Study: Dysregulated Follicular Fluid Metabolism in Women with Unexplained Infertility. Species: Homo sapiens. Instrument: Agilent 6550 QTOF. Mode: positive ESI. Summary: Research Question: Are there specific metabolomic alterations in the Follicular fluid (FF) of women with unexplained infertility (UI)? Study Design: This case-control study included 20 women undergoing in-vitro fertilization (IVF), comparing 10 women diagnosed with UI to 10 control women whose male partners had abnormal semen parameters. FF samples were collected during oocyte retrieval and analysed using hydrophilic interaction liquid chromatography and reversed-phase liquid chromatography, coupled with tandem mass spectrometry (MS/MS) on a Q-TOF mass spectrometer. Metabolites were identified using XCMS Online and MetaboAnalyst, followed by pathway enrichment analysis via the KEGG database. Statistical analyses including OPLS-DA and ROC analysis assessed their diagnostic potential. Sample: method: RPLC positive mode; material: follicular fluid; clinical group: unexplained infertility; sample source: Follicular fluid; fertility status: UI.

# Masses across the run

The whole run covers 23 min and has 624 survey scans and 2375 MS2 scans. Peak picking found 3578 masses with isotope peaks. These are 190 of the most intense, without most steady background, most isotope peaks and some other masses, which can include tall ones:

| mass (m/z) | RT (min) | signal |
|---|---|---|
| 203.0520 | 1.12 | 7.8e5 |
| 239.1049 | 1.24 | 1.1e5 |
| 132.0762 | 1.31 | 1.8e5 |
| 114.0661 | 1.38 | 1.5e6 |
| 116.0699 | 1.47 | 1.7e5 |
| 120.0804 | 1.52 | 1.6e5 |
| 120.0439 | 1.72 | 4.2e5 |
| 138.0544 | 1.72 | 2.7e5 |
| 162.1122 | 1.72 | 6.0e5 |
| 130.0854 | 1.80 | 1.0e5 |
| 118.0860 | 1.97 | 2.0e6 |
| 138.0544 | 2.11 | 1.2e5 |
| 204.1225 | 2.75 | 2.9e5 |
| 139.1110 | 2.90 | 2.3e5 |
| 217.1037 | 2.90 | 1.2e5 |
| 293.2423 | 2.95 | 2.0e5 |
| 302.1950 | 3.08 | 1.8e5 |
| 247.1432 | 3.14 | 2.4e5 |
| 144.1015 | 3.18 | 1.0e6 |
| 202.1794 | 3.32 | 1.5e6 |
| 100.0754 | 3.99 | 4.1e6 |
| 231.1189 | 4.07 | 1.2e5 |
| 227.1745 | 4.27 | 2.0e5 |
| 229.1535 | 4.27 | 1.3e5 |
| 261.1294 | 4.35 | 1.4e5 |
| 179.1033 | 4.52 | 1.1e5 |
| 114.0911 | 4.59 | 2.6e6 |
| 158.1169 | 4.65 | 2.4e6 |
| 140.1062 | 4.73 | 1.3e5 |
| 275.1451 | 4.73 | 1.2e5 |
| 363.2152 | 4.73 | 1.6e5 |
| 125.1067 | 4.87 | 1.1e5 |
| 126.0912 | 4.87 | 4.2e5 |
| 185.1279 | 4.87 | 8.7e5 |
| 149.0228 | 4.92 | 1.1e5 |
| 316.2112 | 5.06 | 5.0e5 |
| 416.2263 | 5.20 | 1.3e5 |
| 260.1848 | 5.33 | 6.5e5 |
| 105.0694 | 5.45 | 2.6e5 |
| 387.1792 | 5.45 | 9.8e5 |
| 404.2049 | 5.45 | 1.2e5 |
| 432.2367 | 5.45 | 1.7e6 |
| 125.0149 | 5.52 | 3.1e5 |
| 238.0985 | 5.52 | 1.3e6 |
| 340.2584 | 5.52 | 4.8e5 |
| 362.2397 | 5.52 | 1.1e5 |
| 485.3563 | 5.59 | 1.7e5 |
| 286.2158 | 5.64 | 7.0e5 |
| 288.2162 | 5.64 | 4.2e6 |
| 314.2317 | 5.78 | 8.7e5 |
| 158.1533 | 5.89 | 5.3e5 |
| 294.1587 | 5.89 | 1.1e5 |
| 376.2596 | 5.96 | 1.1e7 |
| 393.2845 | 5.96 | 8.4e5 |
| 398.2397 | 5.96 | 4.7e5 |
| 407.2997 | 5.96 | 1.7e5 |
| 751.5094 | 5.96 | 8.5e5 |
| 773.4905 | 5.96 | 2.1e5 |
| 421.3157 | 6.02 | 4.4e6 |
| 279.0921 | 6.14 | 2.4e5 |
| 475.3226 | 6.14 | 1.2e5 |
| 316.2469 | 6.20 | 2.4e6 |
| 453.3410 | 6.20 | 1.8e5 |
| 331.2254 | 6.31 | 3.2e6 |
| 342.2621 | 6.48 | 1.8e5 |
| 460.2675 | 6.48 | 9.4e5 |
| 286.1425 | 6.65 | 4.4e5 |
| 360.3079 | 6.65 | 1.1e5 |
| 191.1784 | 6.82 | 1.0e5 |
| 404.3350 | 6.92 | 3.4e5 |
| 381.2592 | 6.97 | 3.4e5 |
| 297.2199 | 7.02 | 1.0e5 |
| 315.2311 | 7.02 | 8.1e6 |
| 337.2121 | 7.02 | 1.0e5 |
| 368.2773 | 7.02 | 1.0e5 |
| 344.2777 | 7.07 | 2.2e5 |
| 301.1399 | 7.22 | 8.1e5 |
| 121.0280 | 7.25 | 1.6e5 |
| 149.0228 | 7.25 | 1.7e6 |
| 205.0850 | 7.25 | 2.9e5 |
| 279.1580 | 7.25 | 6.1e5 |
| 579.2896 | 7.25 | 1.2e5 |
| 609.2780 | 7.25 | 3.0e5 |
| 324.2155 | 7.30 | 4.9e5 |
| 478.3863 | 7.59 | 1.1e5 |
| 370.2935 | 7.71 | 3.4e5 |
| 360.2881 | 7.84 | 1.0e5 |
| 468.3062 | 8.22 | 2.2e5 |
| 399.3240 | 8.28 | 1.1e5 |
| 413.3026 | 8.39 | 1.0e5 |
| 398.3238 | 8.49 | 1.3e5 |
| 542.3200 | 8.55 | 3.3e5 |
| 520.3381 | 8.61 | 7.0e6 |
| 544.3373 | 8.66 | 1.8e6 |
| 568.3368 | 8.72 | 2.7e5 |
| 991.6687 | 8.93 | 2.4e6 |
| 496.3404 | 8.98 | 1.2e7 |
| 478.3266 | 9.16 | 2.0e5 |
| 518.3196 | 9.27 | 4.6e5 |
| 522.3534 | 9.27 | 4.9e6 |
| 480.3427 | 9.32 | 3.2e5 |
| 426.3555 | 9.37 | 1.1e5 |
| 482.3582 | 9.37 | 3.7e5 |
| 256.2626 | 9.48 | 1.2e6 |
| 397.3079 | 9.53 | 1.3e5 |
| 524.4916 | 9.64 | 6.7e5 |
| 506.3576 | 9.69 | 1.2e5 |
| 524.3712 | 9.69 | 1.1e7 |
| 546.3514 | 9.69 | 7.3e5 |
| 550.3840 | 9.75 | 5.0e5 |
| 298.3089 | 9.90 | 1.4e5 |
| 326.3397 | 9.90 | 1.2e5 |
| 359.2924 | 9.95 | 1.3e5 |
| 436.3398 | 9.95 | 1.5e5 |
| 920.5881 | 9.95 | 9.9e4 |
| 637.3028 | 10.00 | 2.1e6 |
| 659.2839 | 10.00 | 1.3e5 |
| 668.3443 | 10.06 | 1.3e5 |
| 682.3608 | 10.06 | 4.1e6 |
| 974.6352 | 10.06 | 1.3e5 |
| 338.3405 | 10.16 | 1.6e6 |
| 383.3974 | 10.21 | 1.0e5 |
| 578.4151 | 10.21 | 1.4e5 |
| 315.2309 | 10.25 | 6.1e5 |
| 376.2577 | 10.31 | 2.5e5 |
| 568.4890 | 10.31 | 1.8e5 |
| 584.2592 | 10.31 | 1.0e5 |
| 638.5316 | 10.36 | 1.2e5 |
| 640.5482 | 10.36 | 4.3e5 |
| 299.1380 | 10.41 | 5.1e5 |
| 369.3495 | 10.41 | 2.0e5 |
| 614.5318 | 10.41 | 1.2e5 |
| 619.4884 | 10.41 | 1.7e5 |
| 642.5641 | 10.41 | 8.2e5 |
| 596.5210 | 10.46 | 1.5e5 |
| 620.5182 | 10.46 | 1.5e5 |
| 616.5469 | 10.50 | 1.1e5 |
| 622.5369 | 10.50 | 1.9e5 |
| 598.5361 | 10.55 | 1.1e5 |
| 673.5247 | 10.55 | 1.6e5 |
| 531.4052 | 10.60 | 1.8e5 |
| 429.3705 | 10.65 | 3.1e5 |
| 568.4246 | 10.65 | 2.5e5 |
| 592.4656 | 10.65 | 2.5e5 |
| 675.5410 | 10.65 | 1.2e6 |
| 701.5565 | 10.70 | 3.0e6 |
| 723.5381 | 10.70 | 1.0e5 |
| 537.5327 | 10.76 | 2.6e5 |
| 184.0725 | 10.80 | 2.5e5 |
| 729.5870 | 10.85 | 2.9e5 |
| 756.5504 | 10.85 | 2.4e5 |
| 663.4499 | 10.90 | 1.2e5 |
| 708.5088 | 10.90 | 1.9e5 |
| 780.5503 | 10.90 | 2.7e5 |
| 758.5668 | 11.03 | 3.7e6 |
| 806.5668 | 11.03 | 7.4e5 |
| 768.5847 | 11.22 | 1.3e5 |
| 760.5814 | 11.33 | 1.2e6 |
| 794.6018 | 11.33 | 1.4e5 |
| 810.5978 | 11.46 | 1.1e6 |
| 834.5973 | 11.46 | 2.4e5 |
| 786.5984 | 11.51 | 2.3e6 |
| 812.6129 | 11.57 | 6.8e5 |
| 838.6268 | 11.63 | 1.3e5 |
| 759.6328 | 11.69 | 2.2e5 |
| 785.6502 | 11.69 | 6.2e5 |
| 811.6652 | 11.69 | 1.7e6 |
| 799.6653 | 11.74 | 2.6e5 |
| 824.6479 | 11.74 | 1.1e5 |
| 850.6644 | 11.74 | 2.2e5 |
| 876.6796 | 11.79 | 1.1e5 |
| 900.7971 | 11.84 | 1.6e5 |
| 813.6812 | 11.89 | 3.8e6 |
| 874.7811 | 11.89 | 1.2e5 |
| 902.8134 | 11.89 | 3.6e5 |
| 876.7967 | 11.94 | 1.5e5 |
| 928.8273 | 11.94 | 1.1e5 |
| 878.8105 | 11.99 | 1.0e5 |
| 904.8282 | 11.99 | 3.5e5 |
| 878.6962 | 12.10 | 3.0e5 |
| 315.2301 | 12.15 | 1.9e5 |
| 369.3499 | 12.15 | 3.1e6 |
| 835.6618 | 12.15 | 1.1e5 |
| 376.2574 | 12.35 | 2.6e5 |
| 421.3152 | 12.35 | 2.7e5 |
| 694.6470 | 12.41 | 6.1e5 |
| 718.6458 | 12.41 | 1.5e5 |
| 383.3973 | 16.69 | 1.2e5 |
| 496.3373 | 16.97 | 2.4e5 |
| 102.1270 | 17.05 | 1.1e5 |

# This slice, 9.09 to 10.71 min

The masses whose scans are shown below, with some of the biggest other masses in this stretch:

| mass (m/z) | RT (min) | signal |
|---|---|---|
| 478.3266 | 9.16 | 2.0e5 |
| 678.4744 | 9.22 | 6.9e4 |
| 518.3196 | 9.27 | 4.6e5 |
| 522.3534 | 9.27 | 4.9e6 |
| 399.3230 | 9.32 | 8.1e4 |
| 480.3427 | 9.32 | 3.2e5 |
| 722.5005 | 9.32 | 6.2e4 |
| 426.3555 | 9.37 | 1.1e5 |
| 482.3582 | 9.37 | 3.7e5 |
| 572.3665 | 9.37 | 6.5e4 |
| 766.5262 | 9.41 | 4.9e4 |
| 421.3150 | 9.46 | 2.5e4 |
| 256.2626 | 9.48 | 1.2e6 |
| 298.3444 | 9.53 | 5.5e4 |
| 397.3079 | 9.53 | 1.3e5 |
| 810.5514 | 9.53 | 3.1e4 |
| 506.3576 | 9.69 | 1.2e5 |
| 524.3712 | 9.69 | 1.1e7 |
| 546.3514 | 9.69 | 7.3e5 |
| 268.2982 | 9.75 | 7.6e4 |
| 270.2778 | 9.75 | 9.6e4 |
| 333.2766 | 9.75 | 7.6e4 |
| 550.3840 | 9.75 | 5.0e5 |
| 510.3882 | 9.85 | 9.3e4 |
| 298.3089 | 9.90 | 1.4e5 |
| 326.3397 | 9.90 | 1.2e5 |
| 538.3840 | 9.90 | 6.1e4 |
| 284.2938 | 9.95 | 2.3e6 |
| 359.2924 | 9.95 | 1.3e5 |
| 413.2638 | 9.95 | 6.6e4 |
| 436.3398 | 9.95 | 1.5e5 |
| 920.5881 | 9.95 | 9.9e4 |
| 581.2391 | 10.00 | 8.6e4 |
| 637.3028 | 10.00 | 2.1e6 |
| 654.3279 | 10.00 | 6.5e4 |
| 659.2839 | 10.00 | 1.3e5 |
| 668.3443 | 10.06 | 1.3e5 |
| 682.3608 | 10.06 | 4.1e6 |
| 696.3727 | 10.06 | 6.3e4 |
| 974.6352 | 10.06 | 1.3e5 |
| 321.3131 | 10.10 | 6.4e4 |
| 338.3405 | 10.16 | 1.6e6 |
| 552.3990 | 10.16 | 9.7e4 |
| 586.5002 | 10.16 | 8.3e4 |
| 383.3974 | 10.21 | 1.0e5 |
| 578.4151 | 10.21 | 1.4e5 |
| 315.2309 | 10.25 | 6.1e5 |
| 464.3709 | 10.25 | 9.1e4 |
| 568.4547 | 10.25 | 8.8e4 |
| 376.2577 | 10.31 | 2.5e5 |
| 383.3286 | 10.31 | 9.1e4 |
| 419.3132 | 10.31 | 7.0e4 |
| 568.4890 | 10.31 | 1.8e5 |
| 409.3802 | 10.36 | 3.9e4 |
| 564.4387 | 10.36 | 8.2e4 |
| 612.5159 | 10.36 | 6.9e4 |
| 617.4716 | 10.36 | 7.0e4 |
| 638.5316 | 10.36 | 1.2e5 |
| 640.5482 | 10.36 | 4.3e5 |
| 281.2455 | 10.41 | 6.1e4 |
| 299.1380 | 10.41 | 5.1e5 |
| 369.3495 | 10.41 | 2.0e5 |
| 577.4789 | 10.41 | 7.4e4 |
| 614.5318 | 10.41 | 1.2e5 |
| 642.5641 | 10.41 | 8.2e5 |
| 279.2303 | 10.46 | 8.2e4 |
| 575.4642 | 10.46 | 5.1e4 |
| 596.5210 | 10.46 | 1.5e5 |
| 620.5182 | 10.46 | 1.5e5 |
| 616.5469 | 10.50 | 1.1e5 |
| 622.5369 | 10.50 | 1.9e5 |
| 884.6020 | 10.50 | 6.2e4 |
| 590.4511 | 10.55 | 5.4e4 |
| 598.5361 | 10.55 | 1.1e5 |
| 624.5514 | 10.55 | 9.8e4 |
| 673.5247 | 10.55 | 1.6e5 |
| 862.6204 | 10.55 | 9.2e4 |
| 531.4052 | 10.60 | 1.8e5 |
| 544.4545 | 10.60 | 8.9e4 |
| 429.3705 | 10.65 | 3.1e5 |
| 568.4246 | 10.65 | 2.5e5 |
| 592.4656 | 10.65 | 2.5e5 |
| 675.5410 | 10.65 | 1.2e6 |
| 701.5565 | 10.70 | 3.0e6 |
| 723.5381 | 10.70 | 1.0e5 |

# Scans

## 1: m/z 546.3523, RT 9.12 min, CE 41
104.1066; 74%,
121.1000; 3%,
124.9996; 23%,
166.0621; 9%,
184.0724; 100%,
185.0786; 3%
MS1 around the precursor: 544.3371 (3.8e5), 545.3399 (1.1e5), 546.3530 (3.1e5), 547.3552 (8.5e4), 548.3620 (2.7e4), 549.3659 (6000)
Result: Fragments are those of a lysophosphatidylcholine. Mass fits LPC 20:3, C28H52NO7P, as [M+H]+. The chain is known only by its carbons and double bonds.

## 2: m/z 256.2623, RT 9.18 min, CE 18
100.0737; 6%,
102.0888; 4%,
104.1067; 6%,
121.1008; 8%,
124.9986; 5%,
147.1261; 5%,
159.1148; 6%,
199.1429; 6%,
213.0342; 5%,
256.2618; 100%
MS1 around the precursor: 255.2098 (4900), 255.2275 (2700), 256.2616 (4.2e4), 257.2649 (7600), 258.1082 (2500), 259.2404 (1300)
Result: Best ion formula, uncertain: C16H34NO+. May be an in-source fragment.

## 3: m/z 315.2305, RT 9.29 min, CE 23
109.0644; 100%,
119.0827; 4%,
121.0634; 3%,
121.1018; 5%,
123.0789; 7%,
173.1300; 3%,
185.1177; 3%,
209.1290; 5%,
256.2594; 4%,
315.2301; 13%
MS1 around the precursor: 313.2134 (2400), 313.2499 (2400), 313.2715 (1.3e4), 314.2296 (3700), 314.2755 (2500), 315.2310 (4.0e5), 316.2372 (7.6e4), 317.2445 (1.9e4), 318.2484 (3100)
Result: Tentatively progesterone, CC(=O)C1CCC2C3CCC4=CC(=O)CCC4(C)C3CCC12C or a related isomer (C21H30O2, [M+H]+). This scan alone may not settle the call.
Possible structures for C21H30O2 [M+H]+ (probability): progesterone, CC(=O)C1CCC2C3CCC4=CC(=O)CCC4(C)C3CCC12C (0.47); CC(=O)C1CCC2C1CCC1(C)C2CCC2=CC(=O)CCC21C (0.14); C=C1CCC(O)CC1=CC=C1CCCC2(C)C(C(C)=O)CCC12 (0.09); CC(C)C12CCC3C(CCC4=CC(=O)CCC43C)C1CCC2=O (0.05); CC(=O)C1CCC2C3CCC4=CCC(=O)CC4(C)C3CCC12C (0.03); something else (0.22)

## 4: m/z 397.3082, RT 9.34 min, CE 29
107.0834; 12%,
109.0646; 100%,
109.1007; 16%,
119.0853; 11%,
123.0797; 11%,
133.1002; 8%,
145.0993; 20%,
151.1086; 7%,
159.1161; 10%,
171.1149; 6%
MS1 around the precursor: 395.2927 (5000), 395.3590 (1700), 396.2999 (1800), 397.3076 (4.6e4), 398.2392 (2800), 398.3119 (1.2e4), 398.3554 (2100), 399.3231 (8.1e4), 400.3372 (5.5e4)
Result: Best ion formula, uncertain: C27H41O2+.
Possible structures (probability): CC(C)=CC(=O)CC(C)C1CCC2C3CCC4=CC(=O)CCC4(C)C3CCC12C as [M+H]+ (in silico) (0.07); C=C(C)C(=O)CCC(C)C1CCC2C3CCC4=CC(=O)CCC4(C)C3CCC12C as [M+H]+ (in silico) (0.06); Delta4-dafachronate, CC(CCCC(C)C1CCC2C3CCC4=CC(=O)CCC4(C)C3CCC12C)C(=O)O as [M+H-H2O]+ (0.06); something else (0.81)

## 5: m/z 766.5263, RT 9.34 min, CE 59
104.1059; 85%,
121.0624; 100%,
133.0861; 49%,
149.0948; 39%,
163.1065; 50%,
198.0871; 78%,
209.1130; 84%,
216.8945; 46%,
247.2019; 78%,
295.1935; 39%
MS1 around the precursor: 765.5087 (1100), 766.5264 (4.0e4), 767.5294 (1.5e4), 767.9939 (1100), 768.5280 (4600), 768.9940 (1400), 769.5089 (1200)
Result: Best ion formula, uncertain: C39H76NO13+. The call may need more than this one scan. Some main peaks are unassigned, so the spectrum may be mixed.

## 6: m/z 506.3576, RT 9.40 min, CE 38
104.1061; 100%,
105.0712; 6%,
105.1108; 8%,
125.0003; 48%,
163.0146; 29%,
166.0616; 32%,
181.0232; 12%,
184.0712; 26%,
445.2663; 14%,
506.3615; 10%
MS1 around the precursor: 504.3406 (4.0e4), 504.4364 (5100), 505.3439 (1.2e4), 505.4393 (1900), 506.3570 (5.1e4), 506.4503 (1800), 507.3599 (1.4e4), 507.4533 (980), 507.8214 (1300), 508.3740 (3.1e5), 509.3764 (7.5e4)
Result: A weak lead: LPC O-18:2, C26H52NO6P, [M+H]+.

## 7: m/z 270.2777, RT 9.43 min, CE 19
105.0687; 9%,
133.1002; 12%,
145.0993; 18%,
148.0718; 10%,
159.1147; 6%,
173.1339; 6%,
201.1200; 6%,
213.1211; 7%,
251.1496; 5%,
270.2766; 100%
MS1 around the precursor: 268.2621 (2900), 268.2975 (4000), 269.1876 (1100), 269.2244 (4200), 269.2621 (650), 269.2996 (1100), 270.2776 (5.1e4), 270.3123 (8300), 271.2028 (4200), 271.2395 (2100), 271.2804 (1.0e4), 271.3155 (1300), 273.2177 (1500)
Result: Best ion formula, uncertain: C17H36NO+. This scan alone may not settle the call.

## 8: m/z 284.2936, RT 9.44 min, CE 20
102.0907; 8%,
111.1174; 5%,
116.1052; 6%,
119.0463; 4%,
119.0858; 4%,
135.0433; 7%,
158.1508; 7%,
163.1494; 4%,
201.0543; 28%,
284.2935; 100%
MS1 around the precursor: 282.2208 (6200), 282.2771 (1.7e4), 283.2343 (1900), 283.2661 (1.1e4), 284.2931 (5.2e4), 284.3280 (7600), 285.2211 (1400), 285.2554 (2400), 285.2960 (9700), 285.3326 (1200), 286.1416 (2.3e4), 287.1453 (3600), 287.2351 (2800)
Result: Best ion formula, uncertain: C18H38NO+.

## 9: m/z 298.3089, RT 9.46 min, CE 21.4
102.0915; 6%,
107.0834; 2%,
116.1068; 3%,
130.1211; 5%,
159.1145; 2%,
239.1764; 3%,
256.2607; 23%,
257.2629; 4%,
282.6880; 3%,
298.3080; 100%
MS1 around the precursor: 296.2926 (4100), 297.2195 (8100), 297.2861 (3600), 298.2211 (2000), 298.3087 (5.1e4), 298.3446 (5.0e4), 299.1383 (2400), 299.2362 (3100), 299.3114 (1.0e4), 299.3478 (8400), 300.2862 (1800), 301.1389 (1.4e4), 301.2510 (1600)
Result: The ion is C19H40NO+.

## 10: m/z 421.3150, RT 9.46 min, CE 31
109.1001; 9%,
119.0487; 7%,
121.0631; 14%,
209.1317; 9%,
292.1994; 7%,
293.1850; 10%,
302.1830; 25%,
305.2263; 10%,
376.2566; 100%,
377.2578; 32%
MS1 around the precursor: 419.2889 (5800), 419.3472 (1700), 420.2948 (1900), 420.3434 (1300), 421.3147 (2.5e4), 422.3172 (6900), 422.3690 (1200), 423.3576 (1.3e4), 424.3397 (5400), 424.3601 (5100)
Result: Neutral losses: C2H7N to 376.2566. Small ions: 109.1001 C8H13+.

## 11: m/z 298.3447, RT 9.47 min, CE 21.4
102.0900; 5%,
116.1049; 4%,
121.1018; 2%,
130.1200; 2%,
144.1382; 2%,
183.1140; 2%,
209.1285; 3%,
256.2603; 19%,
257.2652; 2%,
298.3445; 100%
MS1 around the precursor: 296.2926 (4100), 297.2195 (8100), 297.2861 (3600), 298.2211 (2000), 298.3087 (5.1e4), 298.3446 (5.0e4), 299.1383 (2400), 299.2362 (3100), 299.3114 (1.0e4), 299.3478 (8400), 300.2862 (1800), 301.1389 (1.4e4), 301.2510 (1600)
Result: Best ion formula, uncertain: C20H44N+. The spectrum may be mixed.

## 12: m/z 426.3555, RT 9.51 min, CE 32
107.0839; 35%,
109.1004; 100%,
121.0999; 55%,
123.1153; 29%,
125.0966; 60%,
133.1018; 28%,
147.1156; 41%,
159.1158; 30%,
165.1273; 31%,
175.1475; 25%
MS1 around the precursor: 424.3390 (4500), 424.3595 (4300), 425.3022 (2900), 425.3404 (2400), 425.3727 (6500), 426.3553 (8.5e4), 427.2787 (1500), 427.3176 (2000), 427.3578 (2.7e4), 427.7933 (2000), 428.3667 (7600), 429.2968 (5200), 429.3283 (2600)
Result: Best ion formula, uncertain: C25H48NO4+. This scan alone may not settle the call.

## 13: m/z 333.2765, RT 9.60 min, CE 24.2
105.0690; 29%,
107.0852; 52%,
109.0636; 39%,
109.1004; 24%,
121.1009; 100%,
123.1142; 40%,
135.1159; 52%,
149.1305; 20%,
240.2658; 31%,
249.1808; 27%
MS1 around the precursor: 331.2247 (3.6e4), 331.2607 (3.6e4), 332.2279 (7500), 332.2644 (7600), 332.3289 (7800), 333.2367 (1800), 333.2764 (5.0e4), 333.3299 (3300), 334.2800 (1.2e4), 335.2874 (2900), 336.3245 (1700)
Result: The ion is C22H37O2+.

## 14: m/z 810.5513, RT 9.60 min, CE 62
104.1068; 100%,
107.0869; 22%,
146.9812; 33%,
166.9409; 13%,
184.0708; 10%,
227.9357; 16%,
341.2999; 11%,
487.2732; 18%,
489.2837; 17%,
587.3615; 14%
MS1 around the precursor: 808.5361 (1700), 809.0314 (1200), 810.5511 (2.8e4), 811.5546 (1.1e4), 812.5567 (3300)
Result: Small ions: 104.1068 C5H14NO+. Possible markers: 104.1068 (choline).

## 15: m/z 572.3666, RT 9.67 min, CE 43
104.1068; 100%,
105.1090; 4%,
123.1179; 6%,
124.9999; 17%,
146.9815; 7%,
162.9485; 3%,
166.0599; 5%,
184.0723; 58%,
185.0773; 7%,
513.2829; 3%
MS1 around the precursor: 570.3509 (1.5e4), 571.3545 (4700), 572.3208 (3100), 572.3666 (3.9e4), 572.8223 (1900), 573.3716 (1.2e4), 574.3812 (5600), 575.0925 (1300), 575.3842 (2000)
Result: Likely the lipid LPC 20:1 (C28H56NO7P, [M+Na]+). This ion alone may not settle the call.

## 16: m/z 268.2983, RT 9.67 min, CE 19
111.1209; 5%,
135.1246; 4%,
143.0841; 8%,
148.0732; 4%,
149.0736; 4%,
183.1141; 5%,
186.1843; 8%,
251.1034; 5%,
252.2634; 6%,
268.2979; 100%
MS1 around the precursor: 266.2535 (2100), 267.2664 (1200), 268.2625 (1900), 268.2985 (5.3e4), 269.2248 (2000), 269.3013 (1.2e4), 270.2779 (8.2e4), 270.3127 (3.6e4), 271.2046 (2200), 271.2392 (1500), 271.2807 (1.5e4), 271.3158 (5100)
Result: Best ion formula, uncertain: C18H38N+. This scan alone may not settle the call.

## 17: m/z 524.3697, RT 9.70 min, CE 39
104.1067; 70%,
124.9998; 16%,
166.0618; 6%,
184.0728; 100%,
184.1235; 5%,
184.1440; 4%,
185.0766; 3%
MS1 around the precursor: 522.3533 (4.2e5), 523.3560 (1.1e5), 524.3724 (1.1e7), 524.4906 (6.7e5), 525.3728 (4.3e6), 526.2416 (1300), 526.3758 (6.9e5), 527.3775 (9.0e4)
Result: Fragments are those of a lysophosphatidylcholine. Mass fits LPC 18:0, C26H54NO7P, as [M+H]+.

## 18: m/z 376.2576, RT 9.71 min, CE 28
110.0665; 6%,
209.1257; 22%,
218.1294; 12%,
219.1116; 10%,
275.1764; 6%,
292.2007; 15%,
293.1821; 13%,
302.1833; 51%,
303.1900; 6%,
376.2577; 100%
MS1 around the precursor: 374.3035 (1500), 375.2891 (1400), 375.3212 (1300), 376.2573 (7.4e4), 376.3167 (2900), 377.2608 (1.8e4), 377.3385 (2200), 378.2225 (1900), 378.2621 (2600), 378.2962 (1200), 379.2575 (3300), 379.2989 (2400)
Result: [M+H]+ of C21H33N3O3; best candidate, uncertain: CC(C)(C)C(=O)Nc1cc(NC(=O)C(C)(C)C)cc(NC(=O)C(C)(C)C)c1. This scan alone may not settle the call.
Possible structures for C21H33N3O3 [M+H]+ (probability): CC(C)(C)C(=O)Nc1cc(NC(=O)C(C)(C)C)cc(NC(=O)C(C)(C)C)c1 (0.62); N-[3,5-bis(2-methylbutanoylamino)phenyl]-2-methylbutanamide, CCC(C)C(=O)Nc1cc(NC(=O)C(C)CC)cc(NC(=O)C(C)CC)c1 (0.04); something else (0.34)

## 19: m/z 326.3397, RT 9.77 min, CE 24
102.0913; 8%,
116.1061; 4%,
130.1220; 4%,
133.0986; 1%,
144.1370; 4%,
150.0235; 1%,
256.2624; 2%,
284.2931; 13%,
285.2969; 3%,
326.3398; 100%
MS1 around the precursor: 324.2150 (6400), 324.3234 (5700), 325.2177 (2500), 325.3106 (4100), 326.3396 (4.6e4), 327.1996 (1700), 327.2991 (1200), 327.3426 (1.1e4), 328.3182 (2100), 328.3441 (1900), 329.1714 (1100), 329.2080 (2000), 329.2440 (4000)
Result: Ion C21H44NO+, likely [M+H]+ of C21H43NO; structure open.
Possible structures for C21H43NO [M+H]+ (probability): N-propyloctadecanamide, CCCCCCCCCCCCCCCCCC(=O)NCCC (0.29); N-hexadecylpentanamide, CCCCCCCCCCCCCCCCNC(=O)CCCC (0.06); N-propan-2-yloctadecanamide, CCCCCCCCCCCCCCCCCC(=O)NC(C)C (0.05); something else (0.60)

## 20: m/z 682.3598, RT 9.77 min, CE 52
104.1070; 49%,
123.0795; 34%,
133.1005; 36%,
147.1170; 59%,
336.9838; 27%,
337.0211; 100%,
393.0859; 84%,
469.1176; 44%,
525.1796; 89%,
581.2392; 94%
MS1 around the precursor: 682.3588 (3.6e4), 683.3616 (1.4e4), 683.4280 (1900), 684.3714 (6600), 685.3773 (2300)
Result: Small ions: 133.1005 C10H13+, 104.1070 C5H14NO+. Possible markers: 104.1070 (choline). Candidate ion formulas, none certain: C39H51F3N3O2S+ 0.27.

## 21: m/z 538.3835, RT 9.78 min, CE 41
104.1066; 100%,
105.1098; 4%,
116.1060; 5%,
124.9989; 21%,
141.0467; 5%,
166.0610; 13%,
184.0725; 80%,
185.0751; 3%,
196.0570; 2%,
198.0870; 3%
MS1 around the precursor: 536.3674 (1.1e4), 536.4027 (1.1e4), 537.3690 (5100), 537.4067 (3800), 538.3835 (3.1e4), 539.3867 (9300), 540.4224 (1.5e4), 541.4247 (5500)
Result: Fragments are those of a lysophosphatidylcholine. Mass fits LPC 19:0, C27H56NO7P, as [M+H]+.

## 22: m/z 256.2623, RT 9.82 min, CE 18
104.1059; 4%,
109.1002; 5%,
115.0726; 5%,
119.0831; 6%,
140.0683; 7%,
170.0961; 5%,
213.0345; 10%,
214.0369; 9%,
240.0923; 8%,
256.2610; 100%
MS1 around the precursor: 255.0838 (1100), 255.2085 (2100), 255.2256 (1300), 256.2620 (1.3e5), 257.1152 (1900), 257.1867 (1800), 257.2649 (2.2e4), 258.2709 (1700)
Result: The ion is C16H34NO+. This scan alone may not settle the call.

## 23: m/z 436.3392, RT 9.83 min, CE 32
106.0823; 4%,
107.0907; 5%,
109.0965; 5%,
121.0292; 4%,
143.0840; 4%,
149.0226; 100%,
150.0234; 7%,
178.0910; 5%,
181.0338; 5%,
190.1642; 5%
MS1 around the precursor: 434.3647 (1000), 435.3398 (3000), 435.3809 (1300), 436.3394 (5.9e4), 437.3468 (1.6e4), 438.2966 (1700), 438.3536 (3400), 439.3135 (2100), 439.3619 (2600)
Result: Best ion formula, uncertain: C26H46NO4+.

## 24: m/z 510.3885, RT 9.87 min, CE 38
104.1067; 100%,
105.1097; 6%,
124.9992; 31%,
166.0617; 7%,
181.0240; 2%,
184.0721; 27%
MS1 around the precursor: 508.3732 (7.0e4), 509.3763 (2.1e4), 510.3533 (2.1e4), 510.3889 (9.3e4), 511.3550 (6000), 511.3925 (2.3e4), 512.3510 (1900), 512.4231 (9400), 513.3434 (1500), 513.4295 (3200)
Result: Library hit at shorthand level: LPC O-18:0 | C26H56NO6P | [M+H]+.

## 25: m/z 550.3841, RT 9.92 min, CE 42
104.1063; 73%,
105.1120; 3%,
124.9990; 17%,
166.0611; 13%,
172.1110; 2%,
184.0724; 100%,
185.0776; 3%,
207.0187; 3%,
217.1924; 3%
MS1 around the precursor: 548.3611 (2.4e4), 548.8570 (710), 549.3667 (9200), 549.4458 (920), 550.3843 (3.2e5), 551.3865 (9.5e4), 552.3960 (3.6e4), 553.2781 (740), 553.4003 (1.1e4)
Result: Lipid: LPC 20:1 (C28H56NO7P, [M+H]+).

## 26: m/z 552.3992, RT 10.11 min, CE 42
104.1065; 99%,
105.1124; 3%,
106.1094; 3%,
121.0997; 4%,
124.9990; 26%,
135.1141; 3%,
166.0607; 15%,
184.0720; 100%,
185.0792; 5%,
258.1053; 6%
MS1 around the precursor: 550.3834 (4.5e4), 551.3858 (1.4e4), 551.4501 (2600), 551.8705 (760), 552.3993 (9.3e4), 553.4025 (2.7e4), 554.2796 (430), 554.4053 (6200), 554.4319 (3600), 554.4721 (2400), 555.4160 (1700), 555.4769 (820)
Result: [M+H]+ of LPC 20:0, C28H58NO7P (rule-based lipid annotation).

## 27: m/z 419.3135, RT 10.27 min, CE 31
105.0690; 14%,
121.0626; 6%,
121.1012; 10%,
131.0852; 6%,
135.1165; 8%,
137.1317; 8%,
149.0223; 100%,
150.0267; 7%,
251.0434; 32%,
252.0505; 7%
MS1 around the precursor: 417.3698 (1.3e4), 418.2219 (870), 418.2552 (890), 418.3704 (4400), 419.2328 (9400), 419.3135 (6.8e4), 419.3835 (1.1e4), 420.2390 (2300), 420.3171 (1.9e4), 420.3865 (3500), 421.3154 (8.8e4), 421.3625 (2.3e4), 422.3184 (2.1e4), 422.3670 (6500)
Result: The ion is C26H43O4+.

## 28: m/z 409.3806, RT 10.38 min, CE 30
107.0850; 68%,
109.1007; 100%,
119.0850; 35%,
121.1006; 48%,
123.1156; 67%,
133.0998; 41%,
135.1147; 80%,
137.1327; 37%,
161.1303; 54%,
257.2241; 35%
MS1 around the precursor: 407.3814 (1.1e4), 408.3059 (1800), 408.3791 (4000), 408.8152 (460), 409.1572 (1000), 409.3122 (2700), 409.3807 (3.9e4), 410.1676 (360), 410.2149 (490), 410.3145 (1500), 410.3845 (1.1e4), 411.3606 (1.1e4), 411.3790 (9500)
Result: Best ion formula, uncertain: C30H49+.

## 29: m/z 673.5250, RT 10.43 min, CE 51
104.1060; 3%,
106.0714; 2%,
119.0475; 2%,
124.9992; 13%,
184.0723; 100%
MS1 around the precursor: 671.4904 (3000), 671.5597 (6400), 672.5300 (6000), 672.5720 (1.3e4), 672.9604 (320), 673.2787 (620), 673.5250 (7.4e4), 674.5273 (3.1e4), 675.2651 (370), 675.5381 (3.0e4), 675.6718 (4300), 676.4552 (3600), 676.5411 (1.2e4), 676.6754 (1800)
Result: [M+H]+ of SM 32:2;O2, C37H73N2O6P (rule-based lipid annotation).

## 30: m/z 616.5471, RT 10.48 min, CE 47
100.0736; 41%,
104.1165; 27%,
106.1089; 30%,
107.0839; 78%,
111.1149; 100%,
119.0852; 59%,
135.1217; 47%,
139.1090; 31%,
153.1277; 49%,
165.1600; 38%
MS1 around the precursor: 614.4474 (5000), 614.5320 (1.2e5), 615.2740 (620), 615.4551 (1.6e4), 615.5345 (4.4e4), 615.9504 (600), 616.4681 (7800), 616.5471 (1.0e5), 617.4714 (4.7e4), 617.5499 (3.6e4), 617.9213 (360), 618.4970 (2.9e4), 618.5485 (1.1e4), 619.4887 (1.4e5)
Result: Small ions: 119.0852 C9H11+.

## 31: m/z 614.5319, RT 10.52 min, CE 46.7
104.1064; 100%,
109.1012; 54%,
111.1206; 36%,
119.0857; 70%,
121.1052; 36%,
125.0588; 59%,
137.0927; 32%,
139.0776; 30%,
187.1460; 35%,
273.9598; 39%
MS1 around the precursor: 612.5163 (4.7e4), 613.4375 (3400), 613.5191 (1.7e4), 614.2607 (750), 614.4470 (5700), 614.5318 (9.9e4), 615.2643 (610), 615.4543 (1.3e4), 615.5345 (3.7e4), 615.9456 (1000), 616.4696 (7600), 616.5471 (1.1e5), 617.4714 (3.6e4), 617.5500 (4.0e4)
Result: Small ions: 125.0588 C7H9O2+, 109.1012 C8H13+, 104.1064 C5H14NO+. Possible markers: 104.1064 (choline).

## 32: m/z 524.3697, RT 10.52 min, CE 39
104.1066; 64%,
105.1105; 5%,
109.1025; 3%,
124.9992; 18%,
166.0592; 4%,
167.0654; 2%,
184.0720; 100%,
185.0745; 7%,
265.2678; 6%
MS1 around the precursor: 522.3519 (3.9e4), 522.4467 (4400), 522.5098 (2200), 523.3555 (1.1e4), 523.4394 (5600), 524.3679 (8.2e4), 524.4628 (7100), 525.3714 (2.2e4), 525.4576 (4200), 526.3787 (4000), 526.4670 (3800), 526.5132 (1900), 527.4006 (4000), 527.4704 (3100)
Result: [M+H]+ of LPC 18:0, C26H54NO7P (rule-based lipid annotation).

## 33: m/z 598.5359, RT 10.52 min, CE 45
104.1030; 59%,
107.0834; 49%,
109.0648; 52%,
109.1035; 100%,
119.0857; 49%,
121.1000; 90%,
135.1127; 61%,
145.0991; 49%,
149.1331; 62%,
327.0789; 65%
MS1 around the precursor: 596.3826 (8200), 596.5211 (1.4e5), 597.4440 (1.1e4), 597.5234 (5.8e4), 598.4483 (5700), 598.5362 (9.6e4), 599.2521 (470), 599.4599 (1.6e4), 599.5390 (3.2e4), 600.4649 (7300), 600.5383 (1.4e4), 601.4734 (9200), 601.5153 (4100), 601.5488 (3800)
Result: Best ion formula, uncertain: C36H72NO5+. Some main peaks are unassigned, so the spectrum may be mixed.

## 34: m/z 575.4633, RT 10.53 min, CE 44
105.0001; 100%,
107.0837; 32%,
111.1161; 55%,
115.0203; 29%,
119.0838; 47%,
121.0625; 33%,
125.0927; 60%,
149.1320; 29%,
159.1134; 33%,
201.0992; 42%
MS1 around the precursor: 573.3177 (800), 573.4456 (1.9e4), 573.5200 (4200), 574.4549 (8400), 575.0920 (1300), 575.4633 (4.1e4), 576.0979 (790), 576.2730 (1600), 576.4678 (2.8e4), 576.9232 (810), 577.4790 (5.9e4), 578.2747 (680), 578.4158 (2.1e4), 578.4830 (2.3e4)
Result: Small ions: 149.1320 C11H17+, 111.1161 C8H15+.

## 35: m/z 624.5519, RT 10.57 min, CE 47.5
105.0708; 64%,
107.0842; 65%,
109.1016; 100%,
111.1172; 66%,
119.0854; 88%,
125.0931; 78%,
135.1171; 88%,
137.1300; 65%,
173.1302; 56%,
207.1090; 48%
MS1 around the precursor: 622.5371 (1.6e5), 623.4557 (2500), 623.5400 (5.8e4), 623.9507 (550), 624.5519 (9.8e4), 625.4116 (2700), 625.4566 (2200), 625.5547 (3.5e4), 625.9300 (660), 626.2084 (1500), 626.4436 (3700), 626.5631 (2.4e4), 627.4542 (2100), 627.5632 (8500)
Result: Best ion formula, uncertain: C38H74NO5+. This ion alone may not settle the call.

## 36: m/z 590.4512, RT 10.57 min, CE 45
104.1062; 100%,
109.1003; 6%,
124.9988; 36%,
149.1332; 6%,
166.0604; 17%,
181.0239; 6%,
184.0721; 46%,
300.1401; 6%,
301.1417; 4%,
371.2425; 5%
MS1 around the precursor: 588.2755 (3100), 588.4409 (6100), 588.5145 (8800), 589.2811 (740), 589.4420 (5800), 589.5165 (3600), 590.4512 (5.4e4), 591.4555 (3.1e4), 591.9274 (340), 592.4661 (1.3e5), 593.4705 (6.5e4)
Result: A weak lead: LPC O-24:2, C32H64NO6P, [M+H]+.

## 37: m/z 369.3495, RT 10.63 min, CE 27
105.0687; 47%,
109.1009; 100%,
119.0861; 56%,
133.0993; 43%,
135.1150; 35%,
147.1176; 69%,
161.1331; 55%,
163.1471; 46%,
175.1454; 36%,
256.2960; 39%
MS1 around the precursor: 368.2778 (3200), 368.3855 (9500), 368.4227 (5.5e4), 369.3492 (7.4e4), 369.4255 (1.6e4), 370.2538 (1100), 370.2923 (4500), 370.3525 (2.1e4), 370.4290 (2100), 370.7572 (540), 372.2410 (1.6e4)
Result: The ion is C27H45+. This scan alone may not settle the call.

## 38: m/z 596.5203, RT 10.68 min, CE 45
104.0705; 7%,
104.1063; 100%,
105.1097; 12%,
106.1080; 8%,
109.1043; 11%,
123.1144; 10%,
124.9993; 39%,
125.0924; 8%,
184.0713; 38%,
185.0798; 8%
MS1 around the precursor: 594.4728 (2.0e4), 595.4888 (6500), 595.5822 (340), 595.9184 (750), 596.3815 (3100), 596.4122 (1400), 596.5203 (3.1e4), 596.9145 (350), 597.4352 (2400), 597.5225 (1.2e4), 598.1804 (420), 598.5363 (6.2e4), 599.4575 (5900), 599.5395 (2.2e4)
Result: Small ions: 104.1063 C5H14NO+, 104.0705 C4H10NO2+. Possible markers: 104.1063 (choline).

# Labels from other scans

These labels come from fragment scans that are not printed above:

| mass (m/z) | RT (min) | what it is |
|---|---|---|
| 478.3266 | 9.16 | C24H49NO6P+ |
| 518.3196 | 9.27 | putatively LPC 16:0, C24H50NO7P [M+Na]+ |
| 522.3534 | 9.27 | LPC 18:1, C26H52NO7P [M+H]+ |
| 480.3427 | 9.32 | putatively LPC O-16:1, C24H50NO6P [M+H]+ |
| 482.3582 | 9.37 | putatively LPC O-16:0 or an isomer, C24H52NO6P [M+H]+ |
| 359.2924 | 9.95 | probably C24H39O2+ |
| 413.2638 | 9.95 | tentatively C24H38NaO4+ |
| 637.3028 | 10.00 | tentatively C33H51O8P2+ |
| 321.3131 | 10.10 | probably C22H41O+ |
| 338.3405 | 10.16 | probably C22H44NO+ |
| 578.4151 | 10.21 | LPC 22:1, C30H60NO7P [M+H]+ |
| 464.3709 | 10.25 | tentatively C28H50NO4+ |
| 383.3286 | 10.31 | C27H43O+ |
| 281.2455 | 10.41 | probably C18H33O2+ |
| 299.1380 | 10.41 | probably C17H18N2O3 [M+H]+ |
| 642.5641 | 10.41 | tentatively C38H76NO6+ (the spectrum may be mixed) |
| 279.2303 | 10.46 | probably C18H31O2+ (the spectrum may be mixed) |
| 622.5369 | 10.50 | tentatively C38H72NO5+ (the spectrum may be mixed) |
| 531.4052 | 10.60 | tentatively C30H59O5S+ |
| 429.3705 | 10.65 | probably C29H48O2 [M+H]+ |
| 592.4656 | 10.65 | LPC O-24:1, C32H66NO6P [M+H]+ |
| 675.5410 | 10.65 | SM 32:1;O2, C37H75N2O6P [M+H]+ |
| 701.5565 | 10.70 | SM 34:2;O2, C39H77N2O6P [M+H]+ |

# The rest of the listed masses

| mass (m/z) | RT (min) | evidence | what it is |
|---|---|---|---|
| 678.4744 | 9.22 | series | likely a PEG-type polymer or detergent, one of a series with steps of C2H4O |
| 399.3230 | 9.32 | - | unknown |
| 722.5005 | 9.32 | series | likely a PEG-type polymer or detergent, one of a series with steps of C2H4O |
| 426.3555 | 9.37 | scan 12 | tentatively C25H48NO4+ |
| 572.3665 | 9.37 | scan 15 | likely LPC 20:1, C28H56NO7P [M+Na]+ |
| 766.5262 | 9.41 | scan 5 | tentatively C39H76NO13+ (the spectrum may be mixed), in a PEG-type series, so probably a contaminant |
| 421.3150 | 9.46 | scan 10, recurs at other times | unknown (perhaps background, or a peak's tail) |
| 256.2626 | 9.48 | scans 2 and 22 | tentatively C16H34NO+ |
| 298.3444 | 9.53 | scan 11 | tentatively C20H44N+ (the spectrum may be mixed) |
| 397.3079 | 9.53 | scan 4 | tentatively C27H41O2+ |
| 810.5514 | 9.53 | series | likely a PEG-type polymer or detergent, one of a series with steps of C2H4O |
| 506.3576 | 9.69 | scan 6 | tentatively LPC O-18:2, C26H52NO6P [M+H]+ |
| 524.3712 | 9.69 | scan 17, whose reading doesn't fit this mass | unknown |
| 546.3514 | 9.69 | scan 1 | LPC 20:3, C28H52NO7P [M+H]+ |
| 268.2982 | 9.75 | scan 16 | tentatively C18H38N+ |
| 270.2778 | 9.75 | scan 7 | tentatively C17H36NO+ |
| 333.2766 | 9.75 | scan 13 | C22H37O2+ |
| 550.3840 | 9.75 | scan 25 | LPC 20:1, C28H56NO7P [M+H]+ |
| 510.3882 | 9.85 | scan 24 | putatively LPC O-18:0, C26H56NO6P [M+H]+ |
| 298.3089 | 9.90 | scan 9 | C19H40NO+ |
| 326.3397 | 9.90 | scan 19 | probably C21H43NO [M+H]+ |
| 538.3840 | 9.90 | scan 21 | LPC 19:0, C27H56NO7P [M+H]+ |
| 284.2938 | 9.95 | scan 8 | tentatively C18H38NO+ |
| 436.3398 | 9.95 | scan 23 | tentatively C26H46NO4+ |
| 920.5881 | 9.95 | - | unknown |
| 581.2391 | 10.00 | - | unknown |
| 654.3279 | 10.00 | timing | probably [M+NH4]+ of the molecule that gives 637.3028 (tentatively C33H50O8P2) |
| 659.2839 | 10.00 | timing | probably [M+Na]+ of the molecule that gives 637.3028 (tentatively C33H50O8P2) |
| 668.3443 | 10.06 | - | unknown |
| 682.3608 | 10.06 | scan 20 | unknown |
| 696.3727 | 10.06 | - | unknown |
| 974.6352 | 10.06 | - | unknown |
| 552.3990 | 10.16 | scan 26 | LPC 20:0, C28H58NO7P [M+H]+ |
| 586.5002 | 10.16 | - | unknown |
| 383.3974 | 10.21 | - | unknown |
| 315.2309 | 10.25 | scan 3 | tentatively progesterone or an isomer, C21H30O2 [M+H]+ |
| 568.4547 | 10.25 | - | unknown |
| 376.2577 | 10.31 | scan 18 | tentatively CC(C)(C)C(=O)Nc1cc(NC(=O)C(C)(C)C)cc(NC(=O)C(C)(C)C)c1, C21H33N3O3 [M+H]+, usually a lab contaminant |
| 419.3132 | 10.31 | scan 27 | C26H43O4+ |
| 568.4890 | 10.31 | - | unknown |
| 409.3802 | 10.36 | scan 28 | tentatively C30H49+ |
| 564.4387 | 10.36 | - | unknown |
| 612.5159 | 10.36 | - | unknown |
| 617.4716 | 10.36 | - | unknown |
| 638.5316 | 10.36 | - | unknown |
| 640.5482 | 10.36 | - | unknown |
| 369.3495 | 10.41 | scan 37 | probably C27H45+ |
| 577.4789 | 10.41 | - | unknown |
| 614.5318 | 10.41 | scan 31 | unknown |
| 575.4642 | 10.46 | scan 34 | unknown |
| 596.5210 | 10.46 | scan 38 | unknown |
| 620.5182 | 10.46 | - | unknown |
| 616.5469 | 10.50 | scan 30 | unknown |
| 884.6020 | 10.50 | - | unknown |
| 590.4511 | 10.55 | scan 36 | tentatively LPC O-24:2, C32H64NO6P [M+H]+ |
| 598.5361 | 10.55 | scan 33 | tentatively C36H72NO5+ (the spectrum may be mixed) |
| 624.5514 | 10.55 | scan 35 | tentatively C38H74NO5+ |
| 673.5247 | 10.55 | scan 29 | SM 32:2;O2, C37H73N2O6P [M+H]+ |
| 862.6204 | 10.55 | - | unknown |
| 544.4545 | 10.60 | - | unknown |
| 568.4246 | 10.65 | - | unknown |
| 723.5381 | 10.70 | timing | probably [M+Na]+ of the molecule that gives 701.5565 (SM 34:2;O2) |

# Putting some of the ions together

- At 10.00 min, 3 masses probably come from one molecule, C33H50O8P2: 637.3028 [M+H]+, 659.2839 [M+Na]+ and 654.3279 [M+NH4]+.
- At 10.70 min, 2 masses probably come from one molecule, SM 34:2;O2 (C39H77N2O6P): 701.5565 [M+H]+ and 723.5381 [M+Na]+.